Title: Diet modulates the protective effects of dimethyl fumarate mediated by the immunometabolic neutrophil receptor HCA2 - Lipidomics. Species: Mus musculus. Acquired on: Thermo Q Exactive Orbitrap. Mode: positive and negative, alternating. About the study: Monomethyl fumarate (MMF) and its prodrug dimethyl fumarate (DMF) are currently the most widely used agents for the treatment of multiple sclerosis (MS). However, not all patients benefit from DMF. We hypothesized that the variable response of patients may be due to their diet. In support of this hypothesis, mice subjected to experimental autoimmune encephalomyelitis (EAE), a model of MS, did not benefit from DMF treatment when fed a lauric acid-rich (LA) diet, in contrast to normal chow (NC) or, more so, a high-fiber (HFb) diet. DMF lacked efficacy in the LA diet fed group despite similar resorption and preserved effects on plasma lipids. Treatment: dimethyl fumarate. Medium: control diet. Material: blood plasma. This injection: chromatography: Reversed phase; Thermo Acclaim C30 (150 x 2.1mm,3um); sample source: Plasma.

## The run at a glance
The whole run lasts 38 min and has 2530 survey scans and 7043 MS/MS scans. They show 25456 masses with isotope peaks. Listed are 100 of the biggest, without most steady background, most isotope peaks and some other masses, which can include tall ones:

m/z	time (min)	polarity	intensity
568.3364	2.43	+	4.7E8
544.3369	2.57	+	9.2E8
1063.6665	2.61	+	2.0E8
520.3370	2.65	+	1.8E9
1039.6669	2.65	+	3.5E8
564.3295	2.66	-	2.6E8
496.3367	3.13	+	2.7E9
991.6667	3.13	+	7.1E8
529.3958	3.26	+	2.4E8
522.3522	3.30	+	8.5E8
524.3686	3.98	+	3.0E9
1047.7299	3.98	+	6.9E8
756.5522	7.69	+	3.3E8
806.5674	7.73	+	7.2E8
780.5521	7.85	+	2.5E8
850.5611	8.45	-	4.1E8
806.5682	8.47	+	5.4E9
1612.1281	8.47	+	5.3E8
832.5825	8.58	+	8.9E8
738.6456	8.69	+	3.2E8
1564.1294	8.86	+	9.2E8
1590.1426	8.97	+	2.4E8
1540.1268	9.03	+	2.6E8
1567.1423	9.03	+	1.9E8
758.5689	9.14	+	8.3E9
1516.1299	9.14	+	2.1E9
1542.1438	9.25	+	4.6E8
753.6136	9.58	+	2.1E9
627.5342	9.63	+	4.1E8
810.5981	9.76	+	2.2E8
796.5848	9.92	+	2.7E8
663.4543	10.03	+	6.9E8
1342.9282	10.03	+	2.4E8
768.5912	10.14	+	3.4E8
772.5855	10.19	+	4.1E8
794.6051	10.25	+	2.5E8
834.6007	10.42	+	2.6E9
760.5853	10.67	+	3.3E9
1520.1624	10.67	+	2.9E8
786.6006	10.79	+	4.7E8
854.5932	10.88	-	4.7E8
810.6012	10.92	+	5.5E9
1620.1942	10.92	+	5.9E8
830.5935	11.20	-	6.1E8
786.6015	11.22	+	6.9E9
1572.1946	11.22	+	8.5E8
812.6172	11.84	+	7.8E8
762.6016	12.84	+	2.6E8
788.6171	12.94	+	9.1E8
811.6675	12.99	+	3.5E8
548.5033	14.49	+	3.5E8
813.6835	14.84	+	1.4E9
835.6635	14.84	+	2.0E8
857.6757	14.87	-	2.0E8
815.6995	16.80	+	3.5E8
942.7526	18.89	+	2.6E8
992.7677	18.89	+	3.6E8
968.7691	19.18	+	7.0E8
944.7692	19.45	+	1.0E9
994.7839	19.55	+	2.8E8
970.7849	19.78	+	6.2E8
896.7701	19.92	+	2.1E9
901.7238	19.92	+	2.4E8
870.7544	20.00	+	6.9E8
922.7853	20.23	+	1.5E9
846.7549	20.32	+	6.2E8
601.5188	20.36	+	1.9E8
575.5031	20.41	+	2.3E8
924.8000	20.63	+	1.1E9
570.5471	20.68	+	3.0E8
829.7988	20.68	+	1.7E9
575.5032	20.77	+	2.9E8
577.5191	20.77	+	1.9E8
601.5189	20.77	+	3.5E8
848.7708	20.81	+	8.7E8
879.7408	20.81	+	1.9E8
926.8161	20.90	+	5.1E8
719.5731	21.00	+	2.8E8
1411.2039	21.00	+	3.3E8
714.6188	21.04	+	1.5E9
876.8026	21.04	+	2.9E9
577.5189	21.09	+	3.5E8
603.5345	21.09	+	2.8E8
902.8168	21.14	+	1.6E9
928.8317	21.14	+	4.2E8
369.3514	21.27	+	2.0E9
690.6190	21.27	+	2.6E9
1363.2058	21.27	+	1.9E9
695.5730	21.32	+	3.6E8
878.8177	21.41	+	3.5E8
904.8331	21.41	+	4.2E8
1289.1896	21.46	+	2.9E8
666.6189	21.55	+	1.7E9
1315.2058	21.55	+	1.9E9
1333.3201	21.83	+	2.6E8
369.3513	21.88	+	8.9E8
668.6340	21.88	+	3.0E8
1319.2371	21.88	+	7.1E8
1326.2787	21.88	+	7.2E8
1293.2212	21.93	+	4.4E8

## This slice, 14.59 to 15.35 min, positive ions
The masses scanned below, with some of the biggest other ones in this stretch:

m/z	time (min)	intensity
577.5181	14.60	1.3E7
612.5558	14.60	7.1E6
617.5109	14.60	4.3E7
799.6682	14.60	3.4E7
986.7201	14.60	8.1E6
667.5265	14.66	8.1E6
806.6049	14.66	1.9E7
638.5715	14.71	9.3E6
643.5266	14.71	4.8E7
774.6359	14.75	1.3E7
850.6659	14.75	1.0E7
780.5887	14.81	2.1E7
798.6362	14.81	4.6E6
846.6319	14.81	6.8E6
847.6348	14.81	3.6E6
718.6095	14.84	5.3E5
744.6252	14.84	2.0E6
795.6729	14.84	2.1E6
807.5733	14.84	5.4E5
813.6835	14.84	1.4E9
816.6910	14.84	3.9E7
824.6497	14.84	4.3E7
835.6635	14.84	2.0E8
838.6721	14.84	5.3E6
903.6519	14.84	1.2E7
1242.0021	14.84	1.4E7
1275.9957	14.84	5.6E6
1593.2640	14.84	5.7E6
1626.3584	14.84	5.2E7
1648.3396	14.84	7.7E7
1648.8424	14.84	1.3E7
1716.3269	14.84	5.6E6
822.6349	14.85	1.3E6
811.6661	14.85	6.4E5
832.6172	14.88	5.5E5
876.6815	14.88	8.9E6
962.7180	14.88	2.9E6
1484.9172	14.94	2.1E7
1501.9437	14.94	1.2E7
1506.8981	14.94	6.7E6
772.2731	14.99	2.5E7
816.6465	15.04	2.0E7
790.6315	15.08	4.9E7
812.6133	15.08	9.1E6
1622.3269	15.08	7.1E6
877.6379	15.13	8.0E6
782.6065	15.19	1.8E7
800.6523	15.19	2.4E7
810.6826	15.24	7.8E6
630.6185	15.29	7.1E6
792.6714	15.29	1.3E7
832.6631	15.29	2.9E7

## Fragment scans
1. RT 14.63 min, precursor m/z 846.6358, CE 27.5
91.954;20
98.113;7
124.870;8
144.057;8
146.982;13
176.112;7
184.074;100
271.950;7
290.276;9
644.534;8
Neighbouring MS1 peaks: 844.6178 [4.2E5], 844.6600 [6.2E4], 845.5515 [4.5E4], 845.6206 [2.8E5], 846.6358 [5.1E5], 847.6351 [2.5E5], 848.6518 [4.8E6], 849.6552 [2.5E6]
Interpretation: Ion formula probably C48H90NNaO7P+. (p = 0.77) Class: Glycerophospholipids. This scan alone may not settle the call.

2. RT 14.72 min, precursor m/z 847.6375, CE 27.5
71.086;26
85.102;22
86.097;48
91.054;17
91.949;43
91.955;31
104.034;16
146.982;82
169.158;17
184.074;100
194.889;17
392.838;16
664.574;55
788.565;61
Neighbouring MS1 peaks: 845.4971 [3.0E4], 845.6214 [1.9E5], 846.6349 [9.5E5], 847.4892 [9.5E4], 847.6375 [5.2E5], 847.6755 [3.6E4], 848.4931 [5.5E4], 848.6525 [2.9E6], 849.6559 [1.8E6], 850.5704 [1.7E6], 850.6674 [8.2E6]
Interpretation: Mass differences fit C3H9N to 788.565. Ion formula probably C48H90NNaO7P+. (p = 0.75) Class: Glycerophospholipids. What was isolated is the M+1 isotope of that ion.

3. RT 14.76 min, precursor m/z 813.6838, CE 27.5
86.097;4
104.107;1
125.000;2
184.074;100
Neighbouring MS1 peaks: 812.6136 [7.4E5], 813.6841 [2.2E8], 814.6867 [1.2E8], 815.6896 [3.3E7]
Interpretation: Lipid SM 42:2;O2 (C47H93N2O6P, [M+H]+); chains and positions are not fixed. (p = 0.97)

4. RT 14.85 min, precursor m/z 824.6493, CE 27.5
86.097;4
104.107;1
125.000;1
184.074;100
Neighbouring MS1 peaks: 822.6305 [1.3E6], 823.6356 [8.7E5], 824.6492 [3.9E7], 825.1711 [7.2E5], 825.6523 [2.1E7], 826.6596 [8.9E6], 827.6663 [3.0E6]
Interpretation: Lipid PC O-40:4 (C48H90NO7P, [M+H]+); chains and positions are not fixed. (p = 0.93)

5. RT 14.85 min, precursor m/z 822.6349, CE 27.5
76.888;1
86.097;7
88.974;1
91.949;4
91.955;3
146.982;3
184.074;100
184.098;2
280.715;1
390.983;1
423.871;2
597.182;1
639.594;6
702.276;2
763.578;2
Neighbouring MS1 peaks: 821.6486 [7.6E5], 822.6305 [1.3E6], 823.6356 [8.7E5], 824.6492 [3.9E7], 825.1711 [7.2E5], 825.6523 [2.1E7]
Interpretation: Assigned product ions: 184.074 C5H15NO4P+, 86.097 C5H12N+. Likely the lipid PC O-40:5 (C48H88NO7P, [M+H]+). (p = 0.73)

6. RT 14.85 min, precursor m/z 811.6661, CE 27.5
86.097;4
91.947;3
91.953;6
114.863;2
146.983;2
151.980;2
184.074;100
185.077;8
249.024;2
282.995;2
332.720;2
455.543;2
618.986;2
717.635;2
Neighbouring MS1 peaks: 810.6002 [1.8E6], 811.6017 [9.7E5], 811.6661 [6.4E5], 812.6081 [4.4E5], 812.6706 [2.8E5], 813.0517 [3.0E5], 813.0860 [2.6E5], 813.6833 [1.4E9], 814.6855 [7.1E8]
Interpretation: Lipid SM 42:3;O2 (C47H91N2O6P, [M+H]+); chains and positions are not fixed. This scan alone may not settle the call. (p = 0.92) The spectrum may be mixed.

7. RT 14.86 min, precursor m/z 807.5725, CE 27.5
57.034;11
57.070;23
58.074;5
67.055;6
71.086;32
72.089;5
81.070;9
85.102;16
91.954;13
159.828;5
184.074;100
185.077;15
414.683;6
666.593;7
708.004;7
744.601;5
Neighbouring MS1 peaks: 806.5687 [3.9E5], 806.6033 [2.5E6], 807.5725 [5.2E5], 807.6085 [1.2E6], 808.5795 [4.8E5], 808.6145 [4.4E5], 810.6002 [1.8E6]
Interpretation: A weak lead: PC 38:6, C46H80NO8P, [M+H]+. What was isolated is the M+1 isotope of that ion. (p = 0.69) The spectrum may be mixed.

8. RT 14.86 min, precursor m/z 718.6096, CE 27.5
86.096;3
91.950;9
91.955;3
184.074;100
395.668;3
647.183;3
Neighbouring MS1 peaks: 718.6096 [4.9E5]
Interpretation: Ranked ion formulas (unconfirmed): C41H85NO6P+, score 0.19. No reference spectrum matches.

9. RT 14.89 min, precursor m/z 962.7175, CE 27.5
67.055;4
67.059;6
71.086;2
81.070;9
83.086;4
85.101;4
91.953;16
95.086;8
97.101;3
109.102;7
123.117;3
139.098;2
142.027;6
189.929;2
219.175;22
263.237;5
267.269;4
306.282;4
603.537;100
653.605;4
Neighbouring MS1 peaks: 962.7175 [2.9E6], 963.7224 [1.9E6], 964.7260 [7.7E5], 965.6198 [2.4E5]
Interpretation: Fragments with one fitting formula: 109.102 C8H13+, 95.086 C7H11+, 81.070 C6H9+. Formula: undetermined. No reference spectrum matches.

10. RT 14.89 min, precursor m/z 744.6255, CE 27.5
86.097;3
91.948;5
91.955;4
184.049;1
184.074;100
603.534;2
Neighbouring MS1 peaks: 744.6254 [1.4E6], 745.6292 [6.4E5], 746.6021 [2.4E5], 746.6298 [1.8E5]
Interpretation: A weak lead: PC O-35:0, C43H88NO7P, [M+H-H2O]+. (p = 0.55)

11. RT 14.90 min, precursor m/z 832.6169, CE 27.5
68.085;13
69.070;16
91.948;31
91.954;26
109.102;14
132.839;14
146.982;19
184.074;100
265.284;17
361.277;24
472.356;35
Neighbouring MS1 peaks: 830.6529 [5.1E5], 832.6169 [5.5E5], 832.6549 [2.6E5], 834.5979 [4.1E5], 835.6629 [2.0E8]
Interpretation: Fragments with one fitting formula: 109.102 C8H13+, 69.070 C5H9+. Formula: undetermined. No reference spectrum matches.

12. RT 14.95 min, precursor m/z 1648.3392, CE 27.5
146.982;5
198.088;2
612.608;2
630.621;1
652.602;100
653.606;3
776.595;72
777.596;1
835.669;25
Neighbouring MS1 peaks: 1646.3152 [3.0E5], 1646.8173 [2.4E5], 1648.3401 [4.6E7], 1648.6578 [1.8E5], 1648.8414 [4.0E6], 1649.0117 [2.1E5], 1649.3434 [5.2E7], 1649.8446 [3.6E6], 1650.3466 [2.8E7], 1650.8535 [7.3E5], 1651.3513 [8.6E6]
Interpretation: Comes out with scan 3, and the two masses fit one molecule, C47H93N2O6P, as [M+H]+ there and [2M+Na]+ here. The ion is then C94H186N4NaO12P2+.

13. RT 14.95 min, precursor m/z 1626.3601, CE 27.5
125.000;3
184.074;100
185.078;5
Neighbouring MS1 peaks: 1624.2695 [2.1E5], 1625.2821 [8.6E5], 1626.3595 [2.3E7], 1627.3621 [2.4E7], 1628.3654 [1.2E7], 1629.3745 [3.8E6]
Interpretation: Appears at about the same time as scan 3, and together they fit one molecule, C47H93N2O6P, as [M+H]+ there and [2M+H]+ here. Lipid SM 42:2;O2 (C47H93N2O6P, [2M+H]+); chains and positions are not fixed. This ion alone may not settle the call. (p = 0.93)

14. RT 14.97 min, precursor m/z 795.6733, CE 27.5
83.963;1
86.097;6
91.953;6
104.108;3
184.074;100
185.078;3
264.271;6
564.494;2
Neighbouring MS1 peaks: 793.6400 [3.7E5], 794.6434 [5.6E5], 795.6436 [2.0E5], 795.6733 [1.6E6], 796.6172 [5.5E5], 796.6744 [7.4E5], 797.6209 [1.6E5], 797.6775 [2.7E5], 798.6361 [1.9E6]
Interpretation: A weak lead: SM 42:2;O2, C47H93N2O6P, [M+H-H2O]+. This ion alone may not settle the call. (p = 0.53)

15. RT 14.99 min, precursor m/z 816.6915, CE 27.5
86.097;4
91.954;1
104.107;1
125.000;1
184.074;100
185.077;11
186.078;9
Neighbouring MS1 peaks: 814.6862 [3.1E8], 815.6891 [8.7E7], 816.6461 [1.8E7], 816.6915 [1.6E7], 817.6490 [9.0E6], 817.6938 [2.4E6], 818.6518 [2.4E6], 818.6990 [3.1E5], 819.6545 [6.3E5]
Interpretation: Ion formula probably C46H95N3O6P+. This ion alone may not settle the call. (p = 0.73) The spectrum may be mixed.

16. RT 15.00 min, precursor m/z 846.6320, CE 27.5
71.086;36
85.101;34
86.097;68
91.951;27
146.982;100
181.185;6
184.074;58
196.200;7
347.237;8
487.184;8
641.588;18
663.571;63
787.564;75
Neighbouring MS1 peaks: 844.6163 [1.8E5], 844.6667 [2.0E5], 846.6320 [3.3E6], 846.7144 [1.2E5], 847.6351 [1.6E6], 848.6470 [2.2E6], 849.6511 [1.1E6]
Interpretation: Appears at about the same time as scan 4, and the two masses fit one molecule, C48H90NO7P, as [M+H]+ there and [M+Na]+ here. Lipid PC O-40:4 (C48H90NO7P, [M+Na]+); chains and positions are not fixed. This ion alone may not settle the call. (p = 0.91)

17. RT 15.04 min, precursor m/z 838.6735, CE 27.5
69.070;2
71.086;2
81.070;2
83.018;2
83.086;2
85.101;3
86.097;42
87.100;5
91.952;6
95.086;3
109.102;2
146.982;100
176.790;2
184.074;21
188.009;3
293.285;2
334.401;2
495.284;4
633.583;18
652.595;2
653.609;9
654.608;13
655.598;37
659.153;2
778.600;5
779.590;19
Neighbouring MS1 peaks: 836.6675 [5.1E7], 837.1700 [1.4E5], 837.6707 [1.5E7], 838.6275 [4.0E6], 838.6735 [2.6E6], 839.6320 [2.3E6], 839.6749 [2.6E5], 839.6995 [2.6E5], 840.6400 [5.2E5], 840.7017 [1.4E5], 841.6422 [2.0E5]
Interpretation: Ion formula probably C46H94N3NaO6P+. This ion alone may not settle the call. (p = 0.58) The spectrum may be mixed.

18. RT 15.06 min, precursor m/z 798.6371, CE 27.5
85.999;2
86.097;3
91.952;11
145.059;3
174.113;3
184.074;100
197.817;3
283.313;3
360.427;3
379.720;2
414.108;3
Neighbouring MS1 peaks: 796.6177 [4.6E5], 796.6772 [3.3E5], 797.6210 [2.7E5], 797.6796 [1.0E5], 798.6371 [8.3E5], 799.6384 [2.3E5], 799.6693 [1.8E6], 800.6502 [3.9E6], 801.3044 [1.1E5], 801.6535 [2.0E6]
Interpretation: Lipid: PC O-38:3 (C46H88NO7P, [M+H]+).

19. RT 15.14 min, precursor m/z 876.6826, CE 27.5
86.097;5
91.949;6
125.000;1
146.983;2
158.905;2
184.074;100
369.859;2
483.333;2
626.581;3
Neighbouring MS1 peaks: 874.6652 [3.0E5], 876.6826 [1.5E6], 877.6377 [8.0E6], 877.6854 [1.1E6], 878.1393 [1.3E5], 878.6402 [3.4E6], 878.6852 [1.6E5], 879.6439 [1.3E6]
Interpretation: Assigned ions: 184.074 C5H15NO4P+, 86.097 C5H12N+. Lipid: PC O-44:6 (C52H94NO7P, [M+H]+).

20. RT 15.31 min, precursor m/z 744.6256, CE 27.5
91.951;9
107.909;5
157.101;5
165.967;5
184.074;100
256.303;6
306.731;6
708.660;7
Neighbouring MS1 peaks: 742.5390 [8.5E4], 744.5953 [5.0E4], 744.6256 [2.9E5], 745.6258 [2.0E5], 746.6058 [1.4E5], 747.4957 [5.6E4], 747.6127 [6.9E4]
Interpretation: Ion formula probably C43H87NO6P+. (p = 0.71)

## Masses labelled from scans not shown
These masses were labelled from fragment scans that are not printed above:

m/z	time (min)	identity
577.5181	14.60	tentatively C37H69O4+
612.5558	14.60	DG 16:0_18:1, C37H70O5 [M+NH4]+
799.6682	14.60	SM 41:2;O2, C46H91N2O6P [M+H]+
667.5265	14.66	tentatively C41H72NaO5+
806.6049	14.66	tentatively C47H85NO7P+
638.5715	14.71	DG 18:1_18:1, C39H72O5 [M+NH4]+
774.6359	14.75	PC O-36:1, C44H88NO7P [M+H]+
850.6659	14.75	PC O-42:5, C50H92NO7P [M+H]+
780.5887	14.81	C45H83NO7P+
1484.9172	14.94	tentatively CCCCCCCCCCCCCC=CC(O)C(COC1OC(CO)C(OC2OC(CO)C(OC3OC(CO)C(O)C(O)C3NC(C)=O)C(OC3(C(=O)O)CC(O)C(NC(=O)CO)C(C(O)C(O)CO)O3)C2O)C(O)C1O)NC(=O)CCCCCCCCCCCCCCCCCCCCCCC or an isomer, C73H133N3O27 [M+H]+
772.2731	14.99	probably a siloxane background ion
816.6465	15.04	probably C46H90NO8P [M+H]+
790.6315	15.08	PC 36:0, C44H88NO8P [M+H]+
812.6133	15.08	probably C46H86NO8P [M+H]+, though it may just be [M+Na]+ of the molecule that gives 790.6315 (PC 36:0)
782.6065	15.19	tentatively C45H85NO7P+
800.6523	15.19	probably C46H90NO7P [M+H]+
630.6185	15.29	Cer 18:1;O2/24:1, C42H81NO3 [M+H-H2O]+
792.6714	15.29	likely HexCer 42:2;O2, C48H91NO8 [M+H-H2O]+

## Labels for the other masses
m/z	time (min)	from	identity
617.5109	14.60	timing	probably [M+Na]+ of the molecule that gives 612.5558 (DG 16:0_18:1)
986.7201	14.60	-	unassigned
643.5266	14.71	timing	probably [M+Na]+ of the molecule that gives 638.5715 (DG 18:1_18:1)
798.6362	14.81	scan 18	PC O-38:3, C46H88NO7P [M+H]+
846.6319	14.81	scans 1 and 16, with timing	probably [M+Na]+ of the molecule that gives 824.6497 (PC O-40:4)
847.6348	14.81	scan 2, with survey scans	probably an isotope peak of 846.6319
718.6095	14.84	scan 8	unassigned
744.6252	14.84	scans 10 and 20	tentatively PC O-35:0, C43H88NO7P [M+H-H2O]+
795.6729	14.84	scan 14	tentatively SM 42:2;O2, C47H93N2O6P [M+H-H2O]+
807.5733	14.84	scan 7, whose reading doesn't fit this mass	unassigned
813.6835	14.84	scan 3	SM 42:2;O2, C47H93N2O6P [M+H]+
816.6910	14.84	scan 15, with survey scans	probably an isotope peak of 813.6835, and not the ion that its scan alone suggests
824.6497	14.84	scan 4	PC O-40:4, C48H90NO7P [M+H]+
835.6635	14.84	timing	probably [M+Na]+ of the molecule that gives 813.6835 (SM 42:2;O2)
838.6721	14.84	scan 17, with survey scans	probably an isotope peak of 835.6635, and not the ion that its scan alone suggests
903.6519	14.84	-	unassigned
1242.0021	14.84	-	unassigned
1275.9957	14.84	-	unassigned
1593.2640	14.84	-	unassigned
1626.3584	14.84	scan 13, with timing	probably [2M+H]+ of the molecule that gives 813.6835 (SM 42:2;O2)
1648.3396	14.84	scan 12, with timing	probably [2M+Na]+ of the molecule that gives 813.6835 (SM 42:2;O2)
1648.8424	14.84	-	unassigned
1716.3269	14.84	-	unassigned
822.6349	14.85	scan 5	likely PC O-40:5, C48H88NO7P [M+H]+
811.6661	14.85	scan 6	likely SM 42:3;O2, C47H91N2O6P [M+H]+ (the spectrum may be mixed)
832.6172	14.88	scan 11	unassigned
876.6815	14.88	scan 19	PC O-44:6, C52H94NO7P [M+H]+
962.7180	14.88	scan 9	unassigned
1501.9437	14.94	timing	probably [M+NH4]+ of the molecule that gives 1484.9172 (C73H133N3O27)
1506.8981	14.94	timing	probably [M+Na]+ of the molecule that gives 1484.9172 (C73H133N3O27)
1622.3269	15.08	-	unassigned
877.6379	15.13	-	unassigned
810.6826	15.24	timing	probably [M+H]+ of the molecule that gives 792.6714 (likely HexCer 42:2;O2)
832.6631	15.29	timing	probably [M+Na]+ of the molecule that gives 792.6714 (likely HexCer 42:2;O2)

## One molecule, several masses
- At 14.60 min, 2 masses probably come from one molecule, DG 16:0_18:1 (C37H70O5): 612.5558 [M+NH4]+ and 617.5109 [M+Na]+.
- At 14.71 min, 2 masses probably come from one molecule, DG 18:1_18:1 (C39H72O5): 638.5715 [M+NH4]+ and 643.5266 [M+Na]+.
- At 14.84 min, 4 masses probably come from one molecule, SM 42:2;O2 (C47H93N2O6P): 813.6835 [M+H]+, 835.6635 [M+Na]+, 1626.3584 [2M+H]+ and 1648.3396 [2M+Na]+.
- At 14.84 min, 2 masses probably come from one molecule, PC O-40:4 (C48H90NO7P): 824.6497 [M+H]+ and 846.6319 [M+Na]+.
- At 14.94 min, 3 masses probably come from one molecule, tentatively CCCCCCCCCCCCCC=CC(O)C(COC1OC(CO)C(OC2OC(CO)C(OC3OC(CO)C(O)C(O)C3NC(C)=O)C(OC3(C(=O)O)CC(O)C(NC(=O)CO)C(C(O)C(O)CO)O3)C2O)C(O)C1O)NC(=O)CCCCCCCCCCCCCCCCCCCCCCC or an isomer (C73H133N3O27): 1484.9172 [M+H]+, 1506.8981 [M+Na]+ and 1501.9437 [M+NH4]+.
- At 15.29 min, 3 masses probably come from one molecule, likely HexCer 42:2;O2 (C48H91NO8): 792.6714 [M+H-H2O]+, 810.6826 [M+H]+ and 832.6631 [M+Na]+.